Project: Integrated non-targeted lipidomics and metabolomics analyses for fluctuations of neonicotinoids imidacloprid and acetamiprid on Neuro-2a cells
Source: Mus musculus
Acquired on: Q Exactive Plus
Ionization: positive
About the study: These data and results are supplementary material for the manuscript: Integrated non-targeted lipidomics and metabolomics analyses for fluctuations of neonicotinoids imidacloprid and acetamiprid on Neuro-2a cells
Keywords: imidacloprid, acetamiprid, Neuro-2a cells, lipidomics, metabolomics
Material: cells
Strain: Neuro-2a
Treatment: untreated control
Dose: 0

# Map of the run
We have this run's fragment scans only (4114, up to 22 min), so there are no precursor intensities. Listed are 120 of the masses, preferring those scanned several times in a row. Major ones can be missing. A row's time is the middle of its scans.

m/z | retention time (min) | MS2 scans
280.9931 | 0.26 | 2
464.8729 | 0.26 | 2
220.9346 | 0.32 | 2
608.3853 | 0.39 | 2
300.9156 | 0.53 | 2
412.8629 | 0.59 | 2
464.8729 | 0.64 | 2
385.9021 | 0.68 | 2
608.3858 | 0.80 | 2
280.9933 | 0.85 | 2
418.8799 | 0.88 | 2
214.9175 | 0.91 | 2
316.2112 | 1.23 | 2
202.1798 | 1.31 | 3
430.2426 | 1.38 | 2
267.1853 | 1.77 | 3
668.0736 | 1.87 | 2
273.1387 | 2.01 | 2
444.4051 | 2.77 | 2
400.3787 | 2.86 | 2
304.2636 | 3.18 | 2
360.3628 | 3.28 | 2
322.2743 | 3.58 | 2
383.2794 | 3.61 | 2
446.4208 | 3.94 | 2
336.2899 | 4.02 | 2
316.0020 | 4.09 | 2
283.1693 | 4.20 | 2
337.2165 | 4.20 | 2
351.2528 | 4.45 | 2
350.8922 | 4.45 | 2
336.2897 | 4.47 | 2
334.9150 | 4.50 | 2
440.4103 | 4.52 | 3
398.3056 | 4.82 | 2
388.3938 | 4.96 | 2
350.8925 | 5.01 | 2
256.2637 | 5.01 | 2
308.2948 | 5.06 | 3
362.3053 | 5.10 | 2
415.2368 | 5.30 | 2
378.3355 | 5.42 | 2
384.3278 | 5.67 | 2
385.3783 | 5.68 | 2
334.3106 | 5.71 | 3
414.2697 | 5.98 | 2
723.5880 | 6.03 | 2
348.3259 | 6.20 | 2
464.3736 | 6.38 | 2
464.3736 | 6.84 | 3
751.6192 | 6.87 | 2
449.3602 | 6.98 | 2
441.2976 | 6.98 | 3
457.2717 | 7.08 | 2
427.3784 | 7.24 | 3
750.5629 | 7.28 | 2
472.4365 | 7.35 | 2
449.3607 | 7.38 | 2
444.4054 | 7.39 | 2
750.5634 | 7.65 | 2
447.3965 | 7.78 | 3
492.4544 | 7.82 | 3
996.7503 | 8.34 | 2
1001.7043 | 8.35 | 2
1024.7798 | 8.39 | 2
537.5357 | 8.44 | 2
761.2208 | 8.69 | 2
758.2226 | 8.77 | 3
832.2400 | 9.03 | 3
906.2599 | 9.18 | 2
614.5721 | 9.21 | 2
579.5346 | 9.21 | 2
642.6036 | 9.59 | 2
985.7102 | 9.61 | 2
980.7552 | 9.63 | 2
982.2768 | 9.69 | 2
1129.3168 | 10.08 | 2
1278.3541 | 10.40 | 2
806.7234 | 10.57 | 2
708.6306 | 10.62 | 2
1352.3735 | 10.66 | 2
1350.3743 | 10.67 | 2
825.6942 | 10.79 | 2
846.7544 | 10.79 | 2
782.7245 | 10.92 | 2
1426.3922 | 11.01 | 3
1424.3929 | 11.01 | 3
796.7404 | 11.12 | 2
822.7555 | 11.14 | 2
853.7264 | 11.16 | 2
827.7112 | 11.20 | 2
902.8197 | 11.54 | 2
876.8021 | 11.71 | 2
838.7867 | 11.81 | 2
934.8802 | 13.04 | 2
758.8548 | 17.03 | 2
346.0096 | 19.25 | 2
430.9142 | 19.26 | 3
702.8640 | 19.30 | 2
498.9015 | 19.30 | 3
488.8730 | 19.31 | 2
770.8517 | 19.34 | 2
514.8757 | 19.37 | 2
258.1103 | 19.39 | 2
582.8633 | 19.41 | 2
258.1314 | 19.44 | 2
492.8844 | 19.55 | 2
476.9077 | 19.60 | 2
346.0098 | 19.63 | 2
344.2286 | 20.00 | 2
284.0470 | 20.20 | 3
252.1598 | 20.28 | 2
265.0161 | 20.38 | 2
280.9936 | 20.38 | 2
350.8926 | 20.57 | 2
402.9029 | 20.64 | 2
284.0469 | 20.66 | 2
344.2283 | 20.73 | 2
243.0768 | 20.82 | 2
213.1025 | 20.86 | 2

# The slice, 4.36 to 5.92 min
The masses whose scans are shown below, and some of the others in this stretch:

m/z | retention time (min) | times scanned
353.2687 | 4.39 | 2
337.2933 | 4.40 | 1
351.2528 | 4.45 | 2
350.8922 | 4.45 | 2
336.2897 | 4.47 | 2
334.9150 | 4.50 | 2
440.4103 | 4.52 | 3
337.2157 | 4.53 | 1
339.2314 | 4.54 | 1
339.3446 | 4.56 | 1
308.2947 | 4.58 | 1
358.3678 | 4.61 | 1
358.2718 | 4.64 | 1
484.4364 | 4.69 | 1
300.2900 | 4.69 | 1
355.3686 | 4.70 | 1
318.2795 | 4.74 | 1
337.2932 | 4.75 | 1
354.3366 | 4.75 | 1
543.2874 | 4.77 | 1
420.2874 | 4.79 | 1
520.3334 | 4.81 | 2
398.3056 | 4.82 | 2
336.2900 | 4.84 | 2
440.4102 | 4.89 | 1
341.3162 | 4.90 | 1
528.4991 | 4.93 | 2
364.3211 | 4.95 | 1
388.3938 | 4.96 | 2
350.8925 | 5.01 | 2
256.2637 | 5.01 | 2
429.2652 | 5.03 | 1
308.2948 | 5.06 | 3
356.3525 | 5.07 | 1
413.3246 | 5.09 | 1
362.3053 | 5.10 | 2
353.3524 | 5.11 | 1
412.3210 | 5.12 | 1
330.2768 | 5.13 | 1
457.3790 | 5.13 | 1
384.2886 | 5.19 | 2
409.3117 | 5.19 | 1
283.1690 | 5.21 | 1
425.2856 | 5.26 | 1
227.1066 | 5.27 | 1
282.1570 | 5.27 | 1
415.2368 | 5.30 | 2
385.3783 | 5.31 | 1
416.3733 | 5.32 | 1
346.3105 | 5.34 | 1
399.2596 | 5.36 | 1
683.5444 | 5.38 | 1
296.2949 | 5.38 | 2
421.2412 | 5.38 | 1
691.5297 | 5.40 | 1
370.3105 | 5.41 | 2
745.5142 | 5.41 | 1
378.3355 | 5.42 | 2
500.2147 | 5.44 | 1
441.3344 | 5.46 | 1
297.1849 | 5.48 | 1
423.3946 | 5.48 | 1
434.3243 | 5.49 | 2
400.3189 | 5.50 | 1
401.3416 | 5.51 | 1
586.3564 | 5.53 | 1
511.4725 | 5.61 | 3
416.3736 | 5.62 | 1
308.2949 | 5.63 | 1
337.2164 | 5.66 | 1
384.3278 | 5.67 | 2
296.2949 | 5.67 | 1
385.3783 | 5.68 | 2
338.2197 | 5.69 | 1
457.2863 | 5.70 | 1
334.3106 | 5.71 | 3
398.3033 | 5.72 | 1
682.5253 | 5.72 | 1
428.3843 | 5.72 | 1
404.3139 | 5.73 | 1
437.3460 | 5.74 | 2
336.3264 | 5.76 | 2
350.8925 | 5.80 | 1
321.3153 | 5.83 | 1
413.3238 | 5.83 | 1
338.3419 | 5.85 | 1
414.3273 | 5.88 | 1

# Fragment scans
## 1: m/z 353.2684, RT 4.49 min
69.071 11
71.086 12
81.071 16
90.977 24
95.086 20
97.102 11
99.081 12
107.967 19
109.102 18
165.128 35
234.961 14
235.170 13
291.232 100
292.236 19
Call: Ion C21H37O4+, likely [M+H]+ of C21H36O4; structure open. Estimated probability 0.97. Likely class: Fatty Acyls.
Peaks: m/z 291.232 C19H31O2+ | m/z 235.170 C15H23O2+ | m/z 165.128 C11H17O+ | m/z 109.102 C8H13+ | m/z 99.081 C6H11O+ | m/z 97.102 C7H13+ | m/z 95.086 C7H11+ | m/z 81.071 C6H9+ | m/z 71.086 C5H11+ | m/z 69.071 C5H9+
Possible structures for C21H36O4 [M+H]+ (probability): CCCCCc1cc(C)c(CCCCCCCCC(=O)OCCO)o1 (in silico): 0.15 | CCCCc1oc(CCCCCCCCC(=O)OCCO)c(C)c1C (in silico): 0.03 | not listed: 0.82

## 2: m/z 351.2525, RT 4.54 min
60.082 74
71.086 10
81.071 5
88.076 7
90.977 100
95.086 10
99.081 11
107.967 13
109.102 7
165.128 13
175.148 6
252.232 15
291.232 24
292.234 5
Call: Best ion formula, uncertain: C21H35O4+. Some main peaks are unassigned, so the spectrum may be mixed.

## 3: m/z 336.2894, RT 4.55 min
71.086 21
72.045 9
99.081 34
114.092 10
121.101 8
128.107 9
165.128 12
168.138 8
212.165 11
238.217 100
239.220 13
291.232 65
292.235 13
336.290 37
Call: Ion C21H38NO2+, likely [M+H]+ of C21H37NO2; structure open. Estimated probability 0.73.
Peaks: m/z 336.290 C21H38NO2+ (precursor) | m/z 291.232 C19H31O2+ | m/z 238.217 C15H28NO+ | m/z 212.165 C12H22NO2+ | m/z 168.138 C10H18NO+ | m/z 165.128 C11H17O+ | m/z 128.107 C7H14NO+ | m/z 121.101 C9H13+ | m/z 114.092 C6H12NO+ | m/z 99.081 C6H11O+ | m/z 72.045 C3H6NO+ | m/z 71.086 C5H11+

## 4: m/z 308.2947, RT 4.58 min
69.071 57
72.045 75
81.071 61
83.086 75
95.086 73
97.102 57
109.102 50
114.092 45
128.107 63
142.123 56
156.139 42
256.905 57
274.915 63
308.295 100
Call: Best ion formula, uncertain: C20H38NO+. Estimated probability 0.69.
Peaks: m/z 308.295 C20H38NO+ (precursor) | m/z 156.139 C9H18NO+ | m/z 142.123 C8H16NO+ | m/z 128.107 C7H14NO+ | m/z 114.092 C6H12NO+ | m/z 109.102 C8H13+ | m/z 97.102 C7H13+ | m/z 95.086 C7H11+ | m/z 83.086 C6H11+ | m/z 81.071 C6H9+ | m/z 72.045 C3H6NO+ | m/z 69.071 C5H9+

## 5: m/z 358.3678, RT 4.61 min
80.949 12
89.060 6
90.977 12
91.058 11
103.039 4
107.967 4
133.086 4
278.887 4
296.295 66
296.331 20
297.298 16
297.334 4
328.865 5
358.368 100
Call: Composition C22H48NO2+; not identified further. Estimated probability 1.00.
Peaks: m/z 358.368 C22H48NO2+ (precursor) | m/z 296.331 C20H42N+ | m/z 296.295 C19H38NO+

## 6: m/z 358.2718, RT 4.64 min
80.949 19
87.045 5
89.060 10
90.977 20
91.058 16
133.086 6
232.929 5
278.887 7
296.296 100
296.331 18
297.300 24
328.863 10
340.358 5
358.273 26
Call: Best ion formula, uncertain: C21H37NNaO2+. Another ion of the same compound would help confirm this. Some main peaks are unassigned, so the spectrum may be mixed.

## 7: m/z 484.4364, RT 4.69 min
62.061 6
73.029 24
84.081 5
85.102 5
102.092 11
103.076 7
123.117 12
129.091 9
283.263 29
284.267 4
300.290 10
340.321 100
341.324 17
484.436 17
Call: Best ion formula, uncertain: C29H58NO4+. Estimated probability 0.59.
Peaks: m/z 484.436 C29H58NO4+ (precursor) | m/z 340.321 C21H42NO2+ | m/z 300.290 C18H38NO2+ | m/z 283.263 C18H35O2+ | m/z 129.091 C7H13O2+ | m/z 103.076 C5H11O2+ | m/z 102.092 C5H12NO+ | m/z 85.102 C6H13+ | m/z 84.081 C5H10N+ | m/z 73.029 C3H5O2+ | m/z 62.061 C2H8NO+

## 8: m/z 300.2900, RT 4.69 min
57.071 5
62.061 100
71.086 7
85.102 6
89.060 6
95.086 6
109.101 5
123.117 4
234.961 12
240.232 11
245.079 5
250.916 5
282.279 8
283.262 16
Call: Neutral formula C18H37NO2 ([M+H]+); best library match Palmitoylethanolamide, SMILES C(CCCCCCC)CCCCCCCC(=O)NCCO. Shorthand NAE 16:0. Chain, branch and double-bond positions are not determined.
Peaks: m/z 109.101 C8H13+ | m/z 95.086 C7H11+ | m/z 85.102 C6H13+ | m/z 71.086 C5H11+ | m/z 62.061 C2H8NO+ | m/z 57.071 C4H9+

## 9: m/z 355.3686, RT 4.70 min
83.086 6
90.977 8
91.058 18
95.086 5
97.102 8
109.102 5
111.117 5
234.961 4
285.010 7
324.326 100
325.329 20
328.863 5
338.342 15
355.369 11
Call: Ion C22H47N2O+, likely [M+H]+ of C22H46N2O; structure open. Estimated probability 0.96.
Peaks: m/z 355.369 C22H47N2O+ (precursor) | m/z 338.342 C22H44NO+ | m/z 324.326 C21H42NO+ | m/z 111.117 C8H15+ | m/z 109.102 C8H13+ | m/z 97.102 C7H13+ | m/z 95.086 C7H11+ | m/z 83.086 C6H11+
Possible structures for C22H46N2O [M+H]+ (probability): N-[3-(methylamino)propyl]octadecanamide, CCCCCCCCCCCCCCCCCC(=O)NCCCNC: 0.18 | not listed: 0.82

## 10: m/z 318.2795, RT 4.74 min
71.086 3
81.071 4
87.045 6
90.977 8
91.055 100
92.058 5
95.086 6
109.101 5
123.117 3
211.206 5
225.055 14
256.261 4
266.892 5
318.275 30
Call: Composition C21H36NO+; not identified further. Estimated probability 0.92.
Peaks: m/z 211.206 C14H27O+ | m/z 109.101 C8H13+ | m/z 95.086 C7H11+ | m/z 91.055 C7H7+

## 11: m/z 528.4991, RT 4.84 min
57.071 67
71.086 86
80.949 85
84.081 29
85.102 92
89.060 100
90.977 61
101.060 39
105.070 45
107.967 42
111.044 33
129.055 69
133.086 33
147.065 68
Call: Composition C32H66NO4+; not identified further. Another ion of the same compound would help confirm this. Estimated probability 0.90.
Peaks: m/z 147.065 C6H11O4+ | m/z 129.055 C6H9O3+ | m/z 111.044 C6H7O2+ | m/z 105.070 C8H9+ | m/z 101.060 C5H9O2+ | m/z 85.102 C6H13+ | m/z 71.086 C5H11+ | m/z 57.071 C4H9+

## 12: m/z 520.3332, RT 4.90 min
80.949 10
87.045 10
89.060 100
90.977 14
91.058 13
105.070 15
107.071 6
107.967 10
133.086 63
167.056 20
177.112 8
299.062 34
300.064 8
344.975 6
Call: Likely undecaethylene glycol, OCCOCCOCCOCCOCCOCCOCCOCCOCCOCCOCCO (C22H46O12, [M+NH4]+). This scan alone may not settle the call. Estimated probability 0.76.
Peaks: m/z 177.112 C8H17O4+ | m/z 167.056 C5H11O6+ | m/z 133.086 C6H13O3+ | m/z 107.071 C4H11O3+ | m/z 105.070 C8H9+ | m/z 89.060 C4H9O2+ | m/z 87.045 C4H7O2+
Possible structures for C22H46O12 [M+NH4]+ (probability): undecaethylene glycol, OCCOCCOCCOCCOCCOCCOCCOCCOCCOCCOCCO: 0.76 | not listed: 0.24

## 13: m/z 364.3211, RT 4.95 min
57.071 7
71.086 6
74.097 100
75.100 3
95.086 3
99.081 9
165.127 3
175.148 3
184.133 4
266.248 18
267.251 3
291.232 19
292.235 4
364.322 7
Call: Ion C23H42NO2+, likely [M+H]+ of C23H41NO2; structure open. Estimated probability 0.92.
Peaks: m/z 364.322 C23H42NO2+ (precursor) | m/z 291.232 C19H31O2+ | m/z 266.248 C17H32NO+ | m/z 184.133 C10H18NO2+ | m/z 99.081 C6H11O+ | m/z 74.097 C4H12N+ | m/z 71.086 C5H11+ | m/z 57.071 C4H9+

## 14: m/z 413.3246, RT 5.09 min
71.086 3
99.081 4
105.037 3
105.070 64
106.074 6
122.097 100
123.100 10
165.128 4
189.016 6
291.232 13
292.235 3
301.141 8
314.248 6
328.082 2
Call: Best ion formula, uncertain: C27H42NO2+. What was isolated is the M+1 isotope of that ion. Estimated probability 0.88.

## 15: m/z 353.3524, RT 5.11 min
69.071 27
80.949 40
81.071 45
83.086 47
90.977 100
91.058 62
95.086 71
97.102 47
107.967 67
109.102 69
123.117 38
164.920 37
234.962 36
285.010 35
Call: Best ion formula, uncertain: C22H45N2O+. Another ion of the same compound would help confirm this. Estimated probability 0.67.
Peaks: m/z 109.102 C8H13+ | m/z 97.102 C7H13+ | m/z 95.086 C7H11+ | m/z 83.086 C6H11+ | m/z 81.071 C6H9+ | m/z 69.071 C5H9+

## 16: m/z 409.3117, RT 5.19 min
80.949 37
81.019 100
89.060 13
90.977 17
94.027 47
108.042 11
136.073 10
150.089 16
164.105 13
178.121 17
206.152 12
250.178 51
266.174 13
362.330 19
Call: By mass alone: 89.060 C4H9O2+.

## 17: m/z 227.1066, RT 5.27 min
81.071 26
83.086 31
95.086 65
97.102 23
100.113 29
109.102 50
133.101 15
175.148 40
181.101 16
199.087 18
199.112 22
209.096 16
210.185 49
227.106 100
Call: Composition C15H15O2+; not identified further.

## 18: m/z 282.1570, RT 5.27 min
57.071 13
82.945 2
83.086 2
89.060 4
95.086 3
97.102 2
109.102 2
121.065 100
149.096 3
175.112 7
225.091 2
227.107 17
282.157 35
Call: By mass alone: 121.065 C8H9O+, 57.071 C4H9+.

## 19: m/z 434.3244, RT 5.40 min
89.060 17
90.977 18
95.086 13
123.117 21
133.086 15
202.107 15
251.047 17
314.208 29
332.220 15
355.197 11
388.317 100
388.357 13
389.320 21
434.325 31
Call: Best ion formula, uncertain: C26H44NO4+. This spectrum alone may not be enough to confirm it.

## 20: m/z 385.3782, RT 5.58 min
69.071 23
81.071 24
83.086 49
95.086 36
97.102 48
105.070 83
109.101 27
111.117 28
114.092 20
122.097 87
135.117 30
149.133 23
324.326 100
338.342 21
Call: Ranked ion formulas (unconfirmed): C23H49N2O2+ 0.55. Top candidate: [M+H]+ of C23H48N2O2. If C23H49N2O2+: fragments: 338.342 C22H44NO+, 324.326 C21H42NO+, 149.133 C11H17+, 135.117 C10H15+, 122.097 C8H12N+, 114.092 C6H12NO+, 111.117 C8H15+, 109.101 C8H13+, 105.070 C8H9+, 97.102 C7H13+, 95.086 C7H11+, 83.086 C6H11+, 81.071 C6H9+, 69.071 C5H9+.

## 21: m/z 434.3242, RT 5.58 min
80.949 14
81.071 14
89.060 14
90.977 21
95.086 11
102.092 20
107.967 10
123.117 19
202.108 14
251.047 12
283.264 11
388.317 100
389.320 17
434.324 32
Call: By mass alone: 102.092 C5H12NO+, 95.086 C7H11+, 89.060 C4H9O2+, 81.071 C6H9+.

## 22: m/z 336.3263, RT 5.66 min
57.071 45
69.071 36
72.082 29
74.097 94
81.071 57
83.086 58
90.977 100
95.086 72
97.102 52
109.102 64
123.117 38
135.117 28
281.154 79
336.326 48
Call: Best ion formula, uncertain: C22H42NO+. Estimated probability 0.72.
Peaks: m/z 336.326 C22H42NO+ (precursor) | m/z 135.117 C10H15+ | m/z 109.102 C8H13+ | m/z 97.102 C7H13+ | m/z 95.086 C7H11+ | m/z 83.086 C6H11+ | m/z 81.071 C6H9+ | m/z 74.097 C4H12N+ | m/z 72.082 C4H10N+ | m/z 69.071 C5H9+ | m/z 57.071 C4H9+

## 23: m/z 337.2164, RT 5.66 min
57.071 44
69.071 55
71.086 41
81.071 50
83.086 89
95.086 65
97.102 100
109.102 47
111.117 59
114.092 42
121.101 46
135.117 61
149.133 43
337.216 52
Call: By mass alone: 149.133 C11H17+, 135.117 C10H15+, 121.101 C9H13+, 114.092 C6H12NO+, 111.117 C8H15+, 109.102 C8H13+, 97.102 C7H13+, 95.086 C7H11+, 83.086 C6H11+, 81.071 C6H9+, 71.086 C5H11+, 69.071 C5H9+, 57.071 C4H9+.

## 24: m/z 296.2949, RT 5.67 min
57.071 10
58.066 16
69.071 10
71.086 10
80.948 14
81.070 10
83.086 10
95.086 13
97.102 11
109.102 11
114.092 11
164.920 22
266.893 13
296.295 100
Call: Best ion formula, uncertain: C19H38NO+. Estimated probability 0.54.
Peaks: m/z 296.295 C19H38NO+ (precursor) | m/z 114.092 C6H12NO+ | m/z 109.102 C8H13+ | m/z 97.102 C7H13+ | m/z 95.086 C7H11+ | m/z 83.086 C6H11+ | m/z 81.070 C6H9+ | m/z 71.086 C5H11+ | m/z 69.071 C5H9+ | m/z 58.066 C3H8N+ | m/z 57.071 C4H9+

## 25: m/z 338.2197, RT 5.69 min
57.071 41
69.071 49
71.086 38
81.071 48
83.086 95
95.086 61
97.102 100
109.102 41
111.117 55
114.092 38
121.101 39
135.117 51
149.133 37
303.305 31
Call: By mass alone: 149.133 C11H17+, 135.117 C10H15+, 121.101 C9H13+, 114.092 C6H12NO+, 111.117 C8H15+, 109.102 C8H13+, 97.102 C7H13+, 95.086 C7H11+, 83.086 C6H11+, 81.071 C6H9+, 71.086 C5H11+, 69.071 C5H9+, 57.071 C4H9+.

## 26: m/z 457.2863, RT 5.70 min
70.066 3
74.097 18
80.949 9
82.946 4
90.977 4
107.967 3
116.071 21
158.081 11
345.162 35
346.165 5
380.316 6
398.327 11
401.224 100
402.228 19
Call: Precursor loses C4H8 to 401.224. By mass alone: 116.071 C5H10NO2+, 74.097 C4H12N+.

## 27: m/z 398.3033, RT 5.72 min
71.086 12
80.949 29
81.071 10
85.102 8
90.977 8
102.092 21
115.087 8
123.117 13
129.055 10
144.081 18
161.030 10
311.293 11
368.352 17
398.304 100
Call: Ion C24H41NNaO2+, likely [M+Na]+ of C24H41NO2; structure open. Another ion of the same compound would help confirm this. Estimated probability 0.77.
Peaks: m/z 398.304 C24H41NNaO2+ (precursor) | m/z 144.081 C10H10N+ | m/z 129.055 C7H8NNa+• | m/z 102.092 C5H12NO+ | m/z 85.102 C6H13+ | m/z 81.071 C6H9+ | m/z 71.086 C5H11+

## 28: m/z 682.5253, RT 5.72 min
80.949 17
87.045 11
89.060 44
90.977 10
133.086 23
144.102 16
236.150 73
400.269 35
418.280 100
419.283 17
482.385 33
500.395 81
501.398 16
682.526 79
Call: Ranked ion formulas (unconfirmed): C39H72NO8+ 0.80. Top candidate: [M+H]+ of C39H71NO8. If C39H72NO8+: fragment formulas: 500.395 C28H54NO6+, 482.385 C28H52NO5+, 418.280 C21H40NO7+, 400.269 C21H38NO6+, 236.150 C10H22NO5+, 144.102 C7H14NO2+, 87.045 C4H7O2+.

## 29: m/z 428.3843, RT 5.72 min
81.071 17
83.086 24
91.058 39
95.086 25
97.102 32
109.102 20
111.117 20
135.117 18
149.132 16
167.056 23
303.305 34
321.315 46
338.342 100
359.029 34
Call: By mass alone: 149.132 C11H17+, 135.117 C10H15+, 111.117 C8H15+, 109.102 C8H13+, 97.102 C7H13+, 95.086 C7H11+, 83.086 C6H11+, 81.071 C6H9+.

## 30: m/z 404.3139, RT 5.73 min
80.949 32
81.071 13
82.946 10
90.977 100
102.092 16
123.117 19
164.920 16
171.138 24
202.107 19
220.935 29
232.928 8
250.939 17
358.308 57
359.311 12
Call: By mass alone: 102.092 C5H12NO+, 81.071 C6H9+.

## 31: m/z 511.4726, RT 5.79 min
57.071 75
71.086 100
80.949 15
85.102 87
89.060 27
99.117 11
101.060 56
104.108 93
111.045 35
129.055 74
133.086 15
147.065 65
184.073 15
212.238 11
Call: Composition C32H63O4+; not identified further. Estimated probability 0.99.
Peaks: m/z 147.065 C6H11O4+ | m/z 129.055 C6H9O3+ | m/z 111.045 C6H7O2+ | m/z 101.060 C5H9O2+ | m/z 99.117 C7H15+ | m/z 85.102 C6H13+ | m/z 71.086 C5H11+ | m/z 57.071 C4H9+

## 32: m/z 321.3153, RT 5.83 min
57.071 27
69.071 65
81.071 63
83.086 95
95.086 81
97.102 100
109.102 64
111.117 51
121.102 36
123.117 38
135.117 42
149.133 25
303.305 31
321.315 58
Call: Composition C22H41O+; not identified further. Estimated probability 1.00. Likely class: Fatty Acyls.
Peaks: m/z 321.315 C22H41O+ (precursor) | m/z 303.305 C22H39+ | m/z 149.133 C11H17+ | m/z 135.117 C10H15+ | m/z 121.102 C9H13+ | m/z 111.117 C8H15+ | m/z 109.102 C8H13+ | m/z 97.102 C7H13+ | m/z 95.086 C7H11+ | m/z 83.086 C6H11+ | m/z 81.071 C6H9+ | m/z 69.071 C5H9+ | m/z 57.071 C4H9+

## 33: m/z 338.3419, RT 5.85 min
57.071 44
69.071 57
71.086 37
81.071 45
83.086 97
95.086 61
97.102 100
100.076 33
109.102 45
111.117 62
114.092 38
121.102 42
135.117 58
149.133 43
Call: Composition C22H44NO+; not identified further. Estimated probability 0.98.
Peaks: m/z 149.133 C11H17+ | m/z 135.117 C10H15+ | m/z 121.102 C9H13+ | m/z 114.092 C6H12NO+ | m/z 111.117 C8H15+ | m/z 109.102 C8H13+ | m/z 100.076 C5H10NO+ | m/z 97.102 C7H13+ | m/z 95.086 C7H11+ | m/z 83.086 C6H11+ | m/z 81.071 C6H9+ | m/z 71.086 C5H11+ | m/z 69.071 C5H9+ | m/z 57.071 C4H9+

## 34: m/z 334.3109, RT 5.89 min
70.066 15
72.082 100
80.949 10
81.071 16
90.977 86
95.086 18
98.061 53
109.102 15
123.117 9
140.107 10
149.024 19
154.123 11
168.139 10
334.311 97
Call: Composition C22H40NO+; not identified further. Estimated probability 0.96.
Peaks: m/z 334.311 C22H40NO+ (precursor) | m/z 168.139 C10H18NO+ | m/z 154.123 C9H16NO+ | m/z 140.107 C8H14NO+ | m/z 109.102 C8H13+ | m/z 98.061 C5H8NO+ | m/z 95.086 C7H11+ | m/z 81.071 C6H9+ | m/z 72.082 C4H10N+ | m/z 70.066 C4H8N+

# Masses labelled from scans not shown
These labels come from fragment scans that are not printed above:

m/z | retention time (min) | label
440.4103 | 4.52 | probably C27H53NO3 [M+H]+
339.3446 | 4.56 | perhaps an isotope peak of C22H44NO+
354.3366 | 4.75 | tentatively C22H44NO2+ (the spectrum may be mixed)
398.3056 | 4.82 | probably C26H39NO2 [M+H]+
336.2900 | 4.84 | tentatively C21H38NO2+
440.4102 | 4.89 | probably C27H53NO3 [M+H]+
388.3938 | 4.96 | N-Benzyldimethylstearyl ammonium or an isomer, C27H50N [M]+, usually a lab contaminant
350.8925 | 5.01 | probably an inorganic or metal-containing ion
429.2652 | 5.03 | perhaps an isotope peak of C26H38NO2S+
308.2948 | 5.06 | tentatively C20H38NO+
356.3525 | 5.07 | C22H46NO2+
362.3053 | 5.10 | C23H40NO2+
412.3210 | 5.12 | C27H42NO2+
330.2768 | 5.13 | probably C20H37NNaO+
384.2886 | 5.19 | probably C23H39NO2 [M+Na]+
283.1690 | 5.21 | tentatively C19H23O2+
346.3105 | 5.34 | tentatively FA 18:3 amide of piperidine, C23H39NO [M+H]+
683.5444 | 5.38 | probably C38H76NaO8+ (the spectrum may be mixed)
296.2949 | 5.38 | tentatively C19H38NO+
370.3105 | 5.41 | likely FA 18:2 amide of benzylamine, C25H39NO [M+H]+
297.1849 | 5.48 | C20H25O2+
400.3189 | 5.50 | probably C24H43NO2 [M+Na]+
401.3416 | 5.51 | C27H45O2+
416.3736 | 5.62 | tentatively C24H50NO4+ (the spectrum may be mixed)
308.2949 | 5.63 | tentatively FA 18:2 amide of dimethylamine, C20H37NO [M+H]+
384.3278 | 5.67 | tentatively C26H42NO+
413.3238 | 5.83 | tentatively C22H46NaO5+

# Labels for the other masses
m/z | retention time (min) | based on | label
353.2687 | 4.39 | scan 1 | probably C21H36O4 [M+H]+
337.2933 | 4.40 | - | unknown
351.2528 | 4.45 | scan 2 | tentatively C21H35O4+ (the spectrum may be mixed)
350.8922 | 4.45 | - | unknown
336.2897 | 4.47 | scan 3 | probably C21H37NO2 [M+H]+
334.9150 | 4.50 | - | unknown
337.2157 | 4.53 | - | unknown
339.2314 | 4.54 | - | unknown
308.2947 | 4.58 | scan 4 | tentatively C20H38NO+
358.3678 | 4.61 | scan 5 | C22H48NO2+
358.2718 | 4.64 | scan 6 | tentatively C21H37NNaO2+ (the spectrum may be mixed)
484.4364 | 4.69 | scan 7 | tentatively C29H58NO4+
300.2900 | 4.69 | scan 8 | putatively Palmitoylethanolamide or an isomer, C18H37NO2 [M+H]+
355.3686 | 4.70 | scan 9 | probably C22H46N2O [M+H]+
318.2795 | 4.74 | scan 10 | C21H36NO+
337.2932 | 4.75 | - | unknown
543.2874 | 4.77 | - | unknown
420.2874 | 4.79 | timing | probably [M+Na]+ of the molecule that gives 398.3056 (C26H39NO2)
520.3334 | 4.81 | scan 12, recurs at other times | likely undecaethylene glycol, C22H46O12 [M+NH4]+, usually a lab contaminant (perhaps background, or a peak's tail)
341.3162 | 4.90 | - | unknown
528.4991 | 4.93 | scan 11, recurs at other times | probably C32H66NO4+ (perhaps background, or a peak's tail)
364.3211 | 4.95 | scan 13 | probably C23H41NO2 [M+H]+
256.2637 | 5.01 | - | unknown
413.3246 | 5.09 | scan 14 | perhaps an isotope peak of C27H42NO2+
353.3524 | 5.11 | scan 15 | tentatively C22H45N2O+
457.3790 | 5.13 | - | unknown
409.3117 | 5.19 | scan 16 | unknown
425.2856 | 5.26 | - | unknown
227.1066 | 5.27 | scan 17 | probably C15H15O2+
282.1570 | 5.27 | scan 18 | unknown
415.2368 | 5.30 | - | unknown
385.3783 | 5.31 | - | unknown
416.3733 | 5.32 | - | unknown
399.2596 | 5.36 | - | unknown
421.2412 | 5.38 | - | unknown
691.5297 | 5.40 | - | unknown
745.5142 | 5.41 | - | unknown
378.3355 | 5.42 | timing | probably [M+H]+ of the molecule that gives 400.3189 (C24H43NO2)
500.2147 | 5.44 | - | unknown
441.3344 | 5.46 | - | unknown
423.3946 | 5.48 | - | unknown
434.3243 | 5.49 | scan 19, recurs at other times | tentatively C26H44NO4+ (perhaps background, or a peak's tail)
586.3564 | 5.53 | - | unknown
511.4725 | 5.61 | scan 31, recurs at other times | C32H63O4+ (perhaps background, or a peak's tail)
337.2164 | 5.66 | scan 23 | unknown
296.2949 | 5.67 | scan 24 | tentatively C19H38NO+
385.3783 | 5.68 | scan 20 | unknown
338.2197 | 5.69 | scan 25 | unknown
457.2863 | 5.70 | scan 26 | unknown
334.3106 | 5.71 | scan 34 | C22H40NO+
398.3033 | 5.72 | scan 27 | probably C24H41NO2 [M+Na]+
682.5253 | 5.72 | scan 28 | unknown
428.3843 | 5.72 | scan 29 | unknown
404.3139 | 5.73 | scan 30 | unknown
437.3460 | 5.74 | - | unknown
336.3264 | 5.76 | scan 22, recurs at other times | tentatively C22H42NO+ (perhaps background, or a peak's tail)
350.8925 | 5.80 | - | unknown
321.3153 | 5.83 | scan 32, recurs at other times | C22H41O+ (perhaps background, or a peak's tail)
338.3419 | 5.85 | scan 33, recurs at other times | C22H44NO+ (perhaps background, or a peak's tail)
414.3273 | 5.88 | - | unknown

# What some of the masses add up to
- At 4.82 min, 2 masses probably come from one molecule, C26H39NO2: 398.3056 [M+H]+ and 420.2874 [M+Na]+.
- At 5.50 min, 2 masses probably come from one molecule, C24H43NO2: 400.3189 [M+Na]+ and 378.3355 [M+H]+.